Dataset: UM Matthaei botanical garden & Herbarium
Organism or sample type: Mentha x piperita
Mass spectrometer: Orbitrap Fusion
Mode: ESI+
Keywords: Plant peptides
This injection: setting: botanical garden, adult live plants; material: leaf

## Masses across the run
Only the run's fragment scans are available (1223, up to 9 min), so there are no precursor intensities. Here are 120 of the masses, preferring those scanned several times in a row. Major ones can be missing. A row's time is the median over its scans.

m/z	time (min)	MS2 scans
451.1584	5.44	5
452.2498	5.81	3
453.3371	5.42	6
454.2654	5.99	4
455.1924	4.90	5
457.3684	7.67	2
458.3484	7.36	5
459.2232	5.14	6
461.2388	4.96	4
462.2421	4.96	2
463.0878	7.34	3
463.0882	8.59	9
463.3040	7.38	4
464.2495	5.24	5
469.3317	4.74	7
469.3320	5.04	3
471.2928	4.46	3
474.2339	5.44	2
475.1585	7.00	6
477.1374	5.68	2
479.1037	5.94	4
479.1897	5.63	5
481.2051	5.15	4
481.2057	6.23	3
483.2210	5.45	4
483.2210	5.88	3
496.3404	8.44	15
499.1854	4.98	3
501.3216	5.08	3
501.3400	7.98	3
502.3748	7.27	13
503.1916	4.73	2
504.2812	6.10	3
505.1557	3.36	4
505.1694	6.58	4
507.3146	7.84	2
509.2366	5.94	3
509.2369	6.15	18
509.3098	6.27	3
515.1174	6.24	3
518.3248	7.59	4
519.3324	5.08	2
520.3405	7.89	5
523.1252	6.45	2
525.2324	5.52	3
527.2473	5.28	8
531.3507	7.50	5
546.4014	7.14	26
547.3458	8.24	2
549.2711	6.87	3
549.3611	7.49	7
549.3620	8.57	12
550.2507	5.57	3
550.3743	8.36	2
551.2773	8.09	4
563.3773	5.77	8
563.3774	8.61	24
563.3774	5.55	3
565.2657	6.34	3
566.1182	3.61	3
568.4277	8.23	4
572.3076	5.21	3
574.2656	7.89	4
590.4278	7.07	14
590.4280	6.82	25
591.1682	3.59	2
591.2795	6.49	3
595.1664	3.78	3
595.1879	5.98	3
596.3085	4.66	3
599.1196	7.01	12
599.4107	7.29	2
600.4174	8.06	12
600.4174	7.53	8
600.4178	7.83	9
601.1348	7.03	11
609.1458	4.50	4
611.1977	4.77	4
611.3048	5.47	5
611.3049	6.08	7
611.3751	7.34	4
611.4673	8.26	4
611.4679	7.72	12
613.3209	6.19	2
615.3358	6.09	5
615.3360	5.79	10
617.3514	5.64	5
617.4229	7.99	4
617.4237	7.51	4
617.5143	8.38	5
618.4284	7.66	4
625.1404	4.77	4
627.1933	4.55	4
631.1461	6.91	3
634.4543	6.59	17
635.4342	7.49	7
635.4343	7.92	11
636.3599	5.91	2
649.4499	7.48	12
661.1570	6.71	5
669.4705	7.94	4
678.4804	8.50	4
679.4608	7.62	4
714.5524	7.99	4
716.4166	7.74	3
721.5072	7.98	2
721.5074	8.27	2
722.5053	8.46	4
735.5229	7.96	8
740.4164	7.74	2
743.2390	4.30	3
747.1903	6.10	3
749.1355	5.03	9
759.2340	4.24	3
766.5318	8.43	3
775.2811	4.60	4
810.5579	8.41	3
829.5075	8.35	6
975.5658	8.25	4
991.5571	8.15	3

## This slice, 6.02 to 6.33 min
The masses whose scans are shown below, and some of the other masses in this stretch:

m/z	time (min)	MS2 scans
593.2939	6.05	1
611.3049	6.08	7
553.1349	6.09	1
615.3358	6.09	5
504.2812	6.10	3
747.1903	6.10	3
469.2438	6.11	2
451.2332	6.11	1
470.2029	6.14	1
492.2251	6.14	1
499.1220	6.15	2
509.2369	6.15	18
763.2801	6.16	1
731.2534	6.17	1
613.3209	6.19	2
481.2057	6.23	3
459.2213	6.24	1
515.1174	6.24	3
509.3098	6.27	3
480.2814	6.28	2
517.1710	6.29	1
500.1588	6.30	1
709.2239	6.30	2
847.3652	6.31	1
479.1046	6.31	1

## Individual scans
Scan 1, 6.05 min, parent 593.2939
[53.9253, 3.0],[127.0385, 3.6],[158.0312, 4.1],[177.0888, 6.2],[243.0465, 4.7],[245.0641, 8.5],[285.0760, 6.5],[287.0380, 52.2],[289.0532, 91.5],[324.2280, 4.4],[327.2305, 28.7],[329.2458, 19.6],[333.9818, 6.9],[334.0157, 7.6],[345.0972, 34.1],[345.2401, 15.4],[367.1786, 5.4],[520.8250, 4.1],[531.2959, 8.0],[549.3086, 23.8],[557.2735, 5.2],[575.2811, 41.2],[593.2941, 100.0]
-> Ion C29H46NaO11+, likely [M+Na]+ of C29H46O11; structure open. Estimated probability 0.92.
Candidates for C29H46O11 [M+Na]+, with the chance of each:
- C=C1C(OC2OC(COC(=O)CC(=O)O)C(O)C(O)C2O)CC2C(C)(C)C(O)CCC2(C)C1CCC(C)=CCO (48%)
- other (52%)
Peak formulas, by exact mass:
- 593.2941: C29H46NaO11+ precursor
- 575.2811: C29H44NaO10+ (loss of H2O)
- 531.2959: C28H44NaO8+ (loss of CH2O3)
- 345.2401: C20H34NaO3+
- 329.2458: C20H34NaO2+
- 327.2305: C20H32NaO2+
- 289.0532: C9H14NaO9+
- 287.0380: C9H12NaO9+
- 285.0760: C16H13O5+
- 245.0641: C8H14NaO7+
- 177.0888: C9H14NaO2+

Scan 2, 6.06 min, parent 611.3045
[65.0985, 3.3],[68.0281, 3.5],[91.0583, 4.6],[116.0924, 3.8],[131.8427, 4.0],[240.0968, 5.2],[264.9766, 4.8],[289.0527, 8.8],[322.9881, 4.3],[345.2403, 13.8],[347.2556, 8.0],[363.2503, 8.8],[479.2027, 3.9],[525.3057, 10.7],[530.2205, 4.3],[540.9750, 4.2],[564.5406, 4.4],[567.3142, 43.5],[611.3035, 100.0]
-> Ion C29H48NaO12+, likely [M+Na]+ of C29H48O12; structure open. Estimated probability 0.91.
Peak formulas, by exact mass:
- 611.3035: C29H48NaO12+ precursor
- 567.3142: C28H48NaO10+ (loss of CO2)
- 363.2503: C20H36NaO4+
- 347.2556: C20H36NaO3+
- 345.2403: C20H34NaO3+
- 289.0527: C9H14NaO9+

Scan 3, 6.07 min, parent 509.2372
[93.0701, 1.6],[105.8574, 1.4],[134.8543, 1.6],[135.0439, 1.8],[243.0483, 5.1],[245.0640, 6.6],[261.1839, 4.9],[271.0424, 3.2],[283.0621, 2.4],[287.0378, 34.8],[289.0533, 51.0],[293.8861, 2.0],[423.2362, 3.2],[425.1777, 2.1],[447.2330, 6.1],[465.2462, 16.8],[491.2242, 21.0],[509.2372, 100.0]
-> Ion C24H38NaO10+, likely [M+Na]+ of C24H38O10; structure open. Estimated probability 0.95.
Peak formulas, by exact mass:
- 509.2372: C24H38NaO10+ precursor
- 491.2242: C24H36NaO9+ (loss of H2O)
- 465.2462: C23H38NaO8+ (loss of CO2)
- 425.1777: C19H30NaO9+ (loss of C5H8O)
- 423.2362: C21H36NaO7+ (loss of C3H2O3)
- 289.0533: C9H14NaO9+
- 287.0378: C9H12NaO9+
- 271.0424: C9H12NaO8+
- 261.1839: C15H26NaO2+
- 245.0640: C8H14NaO7+
- 243.0483: C8H12NaO7+

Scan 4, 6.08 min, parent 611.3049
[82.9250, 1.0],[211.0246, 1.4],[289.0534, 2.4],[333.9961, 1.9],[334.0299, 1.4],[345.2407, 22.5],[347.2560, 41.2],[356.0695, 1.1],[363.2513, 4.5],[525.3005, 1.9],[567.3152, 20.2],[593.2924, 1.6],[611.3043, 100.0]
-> Ion C29H48NaO12+, likely [M+Na]+ of C29H48O12; structure open. Estimated probability 0.94.
Peak formulas, by exact mass:
- 611.3043: C29H48NaO12+ precursor
- 567.3152: C28H48NaO10+ (loss of CO2)
- 363.2513: C20H36NaO4+
- 347.2560: C20H36NaO3+
- 345.2407: C20H34NaO3+
- 289.0534: C9H14NaO9+

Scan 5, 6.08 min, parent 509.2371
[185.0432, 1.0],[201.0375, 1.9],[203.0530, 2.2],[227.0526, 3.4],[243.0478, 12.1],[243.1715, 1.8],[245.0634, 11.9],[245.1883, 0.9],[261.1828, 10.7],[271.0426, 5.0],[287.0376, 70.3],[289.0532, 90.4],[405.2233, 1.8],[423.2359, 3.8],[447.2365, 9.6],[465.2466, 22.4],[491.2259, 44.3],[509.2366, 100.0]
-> Ion C24H38NaO10+, likely [M+Na]+ of C24H38O10; structure open. Estimated probability 0.96.
Peak formulas, by exact mass:
- 509.2366: C24H38NaO10+ precursor
- 491.2259: C24H36NaO9+ (loss of H2O)
- 465.2466: C23H38NaO8+ (loss of CO2)
- 447.2365: C23H36NaO7+ (loss of CH2O3)
- 423.2359: C21H36NaO7+ (loss of C3H2O3)
- 289.0532: C9H14NaO9+
- 287.0376: C9H12NaO9+
- 271.0426: C9H12NaO8+
- 261.1828: C15H26NaO2+
- 245.0634: C8H14NaO7+
- 243.0478: C8H12NaO7+

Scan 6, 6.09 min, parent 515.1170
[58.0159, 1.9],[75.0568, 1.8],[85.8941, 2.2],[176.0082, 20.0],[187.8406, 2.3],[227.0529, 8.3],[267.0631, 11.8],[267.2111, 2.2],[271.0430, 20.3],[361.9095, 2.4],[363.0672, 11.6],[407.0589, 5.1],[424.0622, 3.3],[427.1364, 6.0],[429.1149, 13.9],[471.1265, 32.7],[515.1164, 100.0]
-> Ion C23H24NaO12+, likely [M+Na]+ of C23H24O12; structure open. Estimated probability 0.98.
Peak formulas, by exact mass:
- 515.1164: C23H24NaO12+ precursor
- 471.1265: C22H24NaO10+ (loss of CO2)
- 429.1149: C20H22NaO9+ (loss of C3H2O3)
- 427.1364: C21H24NaO8+ (loss of C2O4)
- 407.0589: C16H16NaO11+
- 271.0430: C9H12NaO8+
- 267.0631: C14H12NaO4+
- 227.0529: C8H12NaO6+
- 176.0082: C7H5NaO4+•

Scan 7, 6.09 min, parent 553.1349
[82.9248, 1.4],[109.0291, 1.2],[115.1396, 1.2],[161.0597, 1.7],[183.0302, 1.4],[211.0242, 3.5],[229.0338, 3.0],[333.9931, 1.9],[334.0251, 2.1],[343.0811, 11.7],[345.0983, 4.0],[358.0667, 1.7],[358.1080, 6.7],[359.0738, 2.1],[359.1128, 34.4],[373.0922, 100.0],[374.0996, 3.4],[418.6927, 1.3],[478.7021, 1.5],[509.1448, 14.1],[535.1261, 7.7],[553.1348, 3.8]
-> Mass differences fit CO2 to 509.1448. Ranked ion formulas (unconfirmed): C29H29O7S2+, score 0.10.

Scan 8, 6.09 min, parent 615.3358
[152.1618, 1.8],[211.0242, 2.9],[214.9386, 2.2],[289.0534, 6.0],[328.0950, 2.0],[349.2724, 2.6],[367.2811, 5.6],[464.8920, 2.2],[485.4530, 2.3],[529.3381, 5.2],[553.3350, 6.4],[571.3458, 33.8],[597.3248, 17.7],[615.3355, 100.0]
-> Ion C29H52NaO12+, likely [M+Na]+ of C29H52O12; structure open. Estimated probability 0.86.
Peak formulas, by exact mass:
- 615.3355: C29H52NaO12+ precursor
- 597.3248: C29H50NaO11+ (loss of H2O)
- 571.3458: C28H52NaO10+ (loss of CO2)
- 553.3350: C28H50NaO9+ (loss of CH2O3)
- 367.2811: C20H40NaO4+
- 349.2724: C20H38NaO3+
- 289.0534: C9H14NaO9+
- 211.0242: C9H7O6+

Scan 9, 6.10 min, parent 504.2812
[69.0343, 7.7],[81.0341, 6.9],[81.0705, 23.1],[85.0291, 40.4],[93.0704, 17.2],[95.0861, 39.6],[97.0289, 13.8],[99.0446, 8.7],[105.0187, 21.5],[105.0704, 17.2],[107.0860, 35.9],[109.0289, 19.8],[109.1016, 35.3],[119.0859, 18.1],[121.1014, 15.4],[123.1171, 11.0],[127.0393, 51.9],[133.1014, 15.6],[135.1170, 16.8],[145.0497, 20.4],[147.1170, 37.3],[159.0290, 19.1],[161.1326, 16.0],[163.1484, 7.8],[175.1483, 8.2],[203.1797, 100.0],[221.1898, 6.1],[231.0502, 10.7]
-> Appears at about the same time as scan 3, and together they fit one molecule, C24H38O10, as [M+Na]+ there and [M+NH4]+ here. So this ion is probably C24H42NO10+.
Peak formulas, by exact mass:
- 231.0502: C9H11O7+
- 221.1898: C15H25O+
- 203.1797: C15H23+
- 175.1483: C13H19+
- 163.1484: C12H19+
- 161.1326: C12H17+
- 159.0290: C6H7O5+
- 147.1170: C11H15+
- 145.0497: C6H9O4+
- 135.1170: C10H15+
- 133.1014: C10H13+
- 127.0393: C6H7O3+
- 123.1171: C9H15+
- 121.1014: C9H13+
- 119.0859: C9H11+
- 109.1016: C8H13+
- 109.0289: C6H5O2+
- 107.0860: C8H11+
- 105.0704: C8H9+
- 105.0187: C3H5O4+
- 99.0446: C5H7O2+
- 97.0289: C5H5O2+
- 95.0861: C7H11+
- 93.0704: C7H9+
- 85.0291: C4H5O2+
- 81.0705: C6H9+
- 81.0341: C5H5O+
- 69.0343: C4H5O+

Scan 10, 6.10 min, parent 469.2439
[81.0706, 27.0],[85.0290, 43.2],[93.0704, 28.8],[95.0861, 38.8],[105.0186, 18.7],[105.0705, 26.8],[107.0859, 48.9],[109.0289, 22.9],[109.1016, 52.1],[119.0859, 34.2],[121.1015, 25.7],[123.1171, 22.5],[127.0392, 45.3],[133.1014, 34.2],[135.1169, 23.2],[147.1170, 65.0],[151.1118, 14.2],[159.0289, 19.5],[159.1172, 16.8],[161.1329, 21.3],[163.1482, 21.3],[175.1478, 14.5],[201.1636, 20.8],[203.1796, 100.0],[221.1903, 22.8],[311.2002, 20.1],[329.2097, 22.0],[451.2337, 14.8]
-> Ion formula C24H37O9+; adduct and structure open. Estimated probability 0.98.
Peak formulas, by exact mass:
- 451.2337: C24H35O8+ (loss of H2O)
- 311.2002: C21H27O2+
- 221.1903: C15H25O+
- 203.1796: C15H23+
- 201.1636: C15H21+
- 175.1478: C13H19+
- 163.1482: C12H19+
- 161.1329: C12H17+
- 159.1172: C12H15+
- 159.0289: C6H7O5+
- 151.1118: C10H15O+
- 147.1170: C11H15+
- 135.1169: C10H15+
- 133.1014: C10H13+
- 127.0392: C6H7O3+
- 123.1171: C9H15+
- 121.1015: C9H13+
- 119.0859: C9H11+
- 109.1016: C8H13+
- 109.0289: C6H5O2+
- 107.0859: C8H11+
- 105.0705: C8H9+
- 105.0186: C3H5O4+
- 95.0861: C7H11+
- 93.0704: C7H9+
- 85.0290: C4H5O2+
- 81.0706: C6H9+

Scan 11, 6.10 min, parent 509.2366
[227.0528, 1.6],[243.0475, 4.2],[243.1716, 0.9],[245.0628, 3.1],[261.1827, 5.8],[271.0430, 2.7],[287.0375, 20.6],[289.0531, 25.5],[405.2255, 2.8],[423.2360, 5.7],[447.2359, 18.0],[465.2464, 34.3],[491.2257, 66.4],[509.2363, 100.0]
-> Ion C24H38NaO10+, likely [M+Na]+ of C24H38O10; structure open. Estimated probability 0.99.
Peak formulas, by exact mass:
- 509.2363: C24H38NaO10+ precursor
- 491.2257: C24H36NaO9+ (loss of H2O)
- 465.2464: C23H38NaO8+ (loss of CO2)
- 447.2359: C23H36NaO7+ (loss of CH2O3)
- 423.2360: C21H36NaO7+ (loss of C3H2O3)
- 405.2255: C21H34NaO6+
- 289.0531: C9H14NaO9+
- 287.0375: C9H12NaO9+
- 271.0430: C9H12NaO8+
- 261.1827: C15H26NaO2+
- 245.0628: C8H14NaO7+
- 243.0475: C8H12NaO7+

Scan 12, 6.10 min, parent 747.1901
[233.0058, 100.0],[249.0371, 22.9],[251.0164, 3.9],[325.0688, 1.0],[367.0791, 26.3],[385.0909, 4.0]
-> Ranked ion formulas (unconfirmed): C31H40O19P+, score 0.55; C36H36NaO16+, score 0.31. Top candidate: [M+H]+ of C31H39O19P. Under C31H40O19P+: fragment formulas: 367.0791 C13H20O10P+, 249.0371 C5H14O9P+, 233.0058 C4H10O9P+.

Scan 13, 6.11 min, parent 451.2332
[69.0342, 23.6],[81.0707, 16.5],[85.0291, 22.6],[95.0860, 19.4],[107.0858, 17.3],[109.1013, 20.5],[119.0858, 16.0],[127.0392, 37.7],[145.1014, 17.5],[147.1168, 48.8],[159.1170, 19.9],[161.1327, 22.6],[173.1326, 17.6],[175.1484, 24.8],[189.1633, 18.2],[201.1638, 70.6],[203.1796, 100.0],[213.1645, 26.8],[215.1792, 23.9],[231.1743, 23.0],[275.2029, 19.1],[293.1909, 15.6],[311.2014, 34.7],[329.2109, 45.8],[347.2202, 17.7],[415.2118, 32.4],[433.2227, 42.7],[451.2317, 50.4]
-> Ion formula C24H35O8+; adduct and structure open. Estimated probability 0.98.
Peak formulas, by exact mass:
- 451.2317: C24H35O8+ precursor
- 433.2227: C24H33O7+ (loss of H2O)
- 415.2118: C24H31O6+ (loss of 2 H2O)
- 329.2109: C21H29O3+
- 311.2014: C21H27O2+
- 293.1909: C21H25O+
- 231.1743: C16H23O+
- 215.1792: C16H23+
- 213.1645: C16H21+
- 203.1796: C15H23+
- 201.1638: C15H21+
- 189.1633: C14H21+
- 175.1484: C13H19+
- 173.1326: C13H17+
- 161.1327: C12H17+
- 159.1170: C12H15+
- 147.1168: C11H15+
- 145.1014: C11H13+
- 127.0392: C6H7O3+
- 119.0858: C9H11+
- 109.1013: C8H13+
- 107.0858: C8H11+
- 95.0860: C7H11+
- 85.0291: C4H5O2+
- 81.0707: C6H9+
- 69.0342: C4H5O+

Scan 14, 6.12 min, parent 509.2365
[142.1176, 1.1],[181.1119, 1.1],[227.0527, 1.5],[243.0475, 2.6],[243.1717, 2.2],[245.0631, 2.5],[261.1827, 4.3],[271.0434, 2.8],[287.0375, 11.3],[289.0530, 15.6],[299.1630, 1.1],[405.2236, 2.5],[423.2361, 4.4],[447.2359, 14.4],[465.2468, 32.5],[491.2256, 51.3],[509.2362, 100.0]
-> Ion C24H38NaO10+, likely [M+Na]+ of C24H38O10; structure open. Estimated probability 0.99.
Peak formulas, by exact mass:
- 509.2362: C24H38NaO10+ precursor
- 491.2256: C24H36NaO9+ (loss of H2O)
- 465.2468: C23H38NaO8+ (loss of CO2)
- 447.2359: C23H36NaO7+ (loss of CH2O3)
- 423.2361: C21H36NaO7+ (loss of C3H2O3)
- 405.2236: C21H34NaO6+
- 289.0530: C9H14NaO9+
- 287.0375: C9H12NaO9+
- 271.0434: C9H12NaO8+
- 261.1827: C15H26NaO2+
- 245.0631: C8H14NaO7+
- 243.1717: C15H24NaO+
- 243.0475: C8H12NaO7+

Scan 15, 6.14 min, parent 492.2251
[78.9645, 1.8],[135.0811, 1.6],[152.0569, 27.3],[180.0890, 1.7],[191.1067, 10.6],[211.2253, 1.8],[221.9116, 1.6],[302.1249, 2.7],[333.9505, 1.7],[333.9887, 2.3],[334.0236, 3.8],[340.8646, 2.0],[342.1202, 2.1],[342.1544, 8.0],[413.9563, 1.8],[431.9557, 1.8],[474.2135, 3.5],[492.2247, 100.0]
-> Ion C26H30N5O5+, likely [M+H]+ of C26H29N5O5; structure open. Estimated probability 0.82.
Peak formulas, by exact mass:
- 492.2247: C26H30N5O5+ precursor
- 474.2135: C26H28N5O4+ (loss of H2O)
- 342.1202: C16H16N5O4+
- 302.1249: C14H16N5O3+
- 191.1067: C12H15O2+
- 180.0890: C7H10N5O+
- 152.0569: C5H6N5O+
- 135.0811: C9H11O+

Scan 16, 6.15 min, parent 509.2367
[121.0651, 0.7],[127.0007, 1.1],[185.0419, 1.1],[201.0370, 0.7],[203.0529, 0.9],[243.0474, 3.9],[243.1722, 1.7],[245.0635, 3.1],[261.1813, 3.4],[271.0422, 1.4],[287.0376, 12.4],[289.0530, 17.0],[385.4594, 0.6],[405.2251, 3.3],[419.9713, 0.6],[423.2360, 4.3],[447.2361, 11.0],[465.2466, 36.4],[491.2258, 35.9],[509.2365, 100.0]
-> Ion C24H38NaO10+, likely [M+Na]+ of C24H38O10; structure open. Estimated probability 0.99.
Peak formulas, by exact mass:
- 509.2365: C24H38NaO10+ precursor
- 491.2258: C24H36NaO9+ (loss of H2O)
- 465.2466: C23H38NaO8+ (loss of CO2)
- 447.2361: C23H36NaO7+ (loss of CH2O3)
- 423.2360: C21H36NaO7+ (loss of C3H2O3)
- 405.2251: C21H34NaO6+
- 289.0530: C9H14NaO9+
- 287.0376: C9H12NaO9+
- 245.0635: C8H14NaO7+
- 243.1722: C15H24NaO+
- 243.0474: C8H12NaO7+

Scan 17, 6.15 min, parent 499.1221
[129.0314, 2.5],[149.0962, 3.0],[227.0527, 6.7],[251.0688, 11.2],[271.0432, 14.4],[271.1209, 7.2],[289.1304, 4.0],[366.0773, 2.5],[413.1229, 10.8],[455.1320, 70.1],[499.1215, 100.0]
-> Ion C23H24NaO11+, likely [M+Na]+ of C23H24O11; structure open. Estimated probability 0.99.
Candidates for C23H24O11 [M+Na]+, with the chance of each:
- O=C(O)CC(=O)OCC1OC(Oc2ccccc2COC(=O)c2ccccc2)C(O)C(O)C1O (in silico) (20%)
- other (80%)
Peak formulas, by exact mass:
- 499.1215: C23H24NaO11+ precursor
- 455.1320: C22H24NaO9+ (loss of CO2)
- 271.0432: C9H12NaO8+
- 251.0688: C14H12NaO3+
- 227.0527: C8H12NaO6+
- 149.0962: C10H13O+

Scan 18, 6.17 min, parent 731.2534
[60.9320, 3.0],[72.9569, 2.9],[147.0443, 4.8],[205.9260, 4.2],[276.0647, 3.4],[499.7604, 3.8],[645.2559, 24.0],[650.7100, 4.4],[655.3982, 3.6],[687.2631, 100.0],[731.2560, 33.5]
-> Best ion formula, uncertain: C34H44NaO16+. Estimated probability 0.78.
Peak formulas, by exact mass:
- 731.2560: C34H44NaO16+ precursor
- 687.2631: C33H44NaO14+ (loss of CO2)
- 147.0443: C9H7O2+

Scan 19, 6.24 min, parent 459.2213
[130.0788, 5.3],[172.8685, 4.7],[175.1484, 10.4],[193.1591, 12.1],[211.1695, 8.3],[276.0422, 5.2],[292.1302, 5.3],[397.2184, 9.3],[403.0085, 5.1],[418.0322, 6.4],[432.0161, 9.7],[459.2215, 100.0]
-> Best ion formula, uncertain: C22H35O10+. This scan alone may not settle the call. Estimated probability 0.69.
Candidates for C22H34O10 [M+H]+, with the chance of each:
- CC1=CC(=O)CC(C)(C)C1CCC(C)OC1OC(COC(=O)CC(=O)O)C(O)C(O)C1O (42%)
- other (58%)
Peak formulas, by exact mass:
- 459.2215: C22H35O10+ precursor
- 292.1302: C16H20O5+•
- 211.1695: C13H23O2+
- 193.1591: C13H21O+
- 175.1484: C13H19+
- 130.0788: C10H10+•

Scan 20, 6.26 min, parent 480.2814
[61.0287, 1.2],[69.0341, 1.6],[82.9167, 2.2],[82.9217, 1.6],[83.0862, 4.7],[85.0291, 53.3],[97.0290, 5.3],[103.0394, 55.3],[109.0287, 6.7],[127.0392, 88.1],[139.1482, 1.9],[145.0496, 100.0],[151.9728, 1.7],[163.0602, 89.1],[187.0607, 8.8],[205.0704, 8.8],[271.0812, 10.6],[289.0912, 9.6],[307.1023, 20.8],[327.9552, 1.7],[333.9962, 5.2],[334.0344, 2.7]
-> Ion C22H42NO10+, likely [M+NH4]+ of C22H38O10; structure open. Estimated probability 0.96.
Peak formulas, by exact mass:
- 307.1023: C12H19O9+
- 205.0704: C8H13O6+
- 187.0607: C8H11O5+
- 163.0602: C6H11O5+
- 145.0496: C6H9O4+
- 127.0392: C6H7O3+
- 109.0287: C6H5O2+
- 103.0394: C4H7O3+
- 97.0290: C5H5O2+
- 85.0291: C4H5O2+
- 83.0862: C6H11+

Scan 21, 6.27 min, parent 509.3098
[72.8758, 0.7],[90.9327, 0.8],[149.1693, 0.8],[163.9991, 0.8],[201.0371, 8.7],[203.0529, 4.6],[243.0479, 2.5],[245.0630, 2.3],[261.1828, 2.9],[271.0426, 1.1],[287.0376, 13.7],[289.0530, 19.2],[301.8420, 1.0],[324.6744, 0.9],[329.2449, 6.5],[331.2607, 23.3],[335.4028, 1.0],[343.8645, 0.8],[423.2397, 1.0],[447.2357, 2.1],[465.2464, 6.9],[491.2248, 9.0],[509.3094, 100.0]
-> Ion C26H46NaO8+, likely [M+Na]+ of C26H46O8; structure open. This scan alone may not settle the call. Estimated probability 0.81.
Peak formulas, by exact mass:
- 509.3094: C26H46NaO8+ precursor
- 465.2464: C23H38NaO8+ (loss of C3H8)
- 331.2607: C20H36NaO2+
- 329.2449: C20H34NaO2+
- 271.0426: C9H12NaO8+
- 261.1828: C15H26NaO2+
- 245.0630: C8H14NaO7+
- 243.0479: C8H12NaO7+
- 203.0529: C6H12NaO6+
- 201.0371: C6H10NaO6+

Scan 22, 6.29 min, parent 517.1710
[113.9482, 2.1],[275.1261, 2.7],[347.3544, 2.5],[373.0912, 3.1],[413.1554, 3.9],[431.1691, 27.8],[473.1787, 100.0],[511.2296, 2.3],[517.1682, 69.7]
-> Ion C24H30NaO11+, likely [M+Na]+ of C24H30O11; structure open. Estimated probability 0.98.
Peak formulas, by exact mass:
- 517.1682: C24H30NaO11+ precursor
- 473.1787: C23H30NaO9+ (loss of CO2)
- 431.1691: C21H28NaO8+ (loss of C3H2O3)

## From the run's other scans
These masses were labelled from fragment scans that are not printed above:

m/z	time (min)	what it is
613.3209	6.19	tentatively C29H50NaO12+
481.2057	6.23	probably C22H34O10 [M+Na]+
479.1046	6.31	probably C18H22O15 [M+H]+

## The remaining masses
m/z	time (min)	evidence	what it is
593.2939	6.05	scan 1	probably C29H46O11 [M+Na]+
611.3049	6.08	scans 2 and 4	probably C29H48O12 [M+Na]+
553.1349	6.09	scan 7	unknown
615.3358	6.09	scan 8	probably C29H52O12 [M+Na]+
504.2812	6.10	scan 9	probably C24H38O10 [M+NH4]+
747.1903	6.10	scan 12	unknown
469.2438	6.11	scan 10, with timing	probably [M+H-H2O]+ of the molecule that gives 504.2812 (C24H38O10)
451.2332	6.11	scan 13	C24H35O8+
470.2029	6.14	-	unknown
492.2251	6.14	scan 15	probably C26H29N5O5 [M+H]+
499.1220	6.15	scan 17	probably C23H24O11 [M+Na]+
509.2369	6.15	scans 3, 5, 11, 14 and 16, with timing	probably [M+Na]+ of the molecule that gives 504.2812 (C24H38O10)
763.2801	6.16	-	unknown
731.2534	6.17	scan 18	tentatively C34H44NaO16+
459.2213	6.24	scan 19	tentatively C22H35O10+
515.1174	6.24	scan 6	probably C23H24O12 [M+Na]+
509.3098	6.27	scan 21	probably C26H46O8 [M+Na]+
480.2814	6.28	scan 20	probably C22H38O10 [M+NH4]+
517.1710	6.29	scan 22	probably C24H30O11 [M+Na]+
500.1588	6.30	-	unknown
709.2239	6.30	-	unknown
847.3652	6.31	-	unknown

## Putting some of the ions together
- At 6.10 min, 3 masses probably come from one molecule, C24H38O10: 504.2812 [M+NH4]+, 509.2369 [M+Na]+ and 469.2438 [M+H-H2O]+.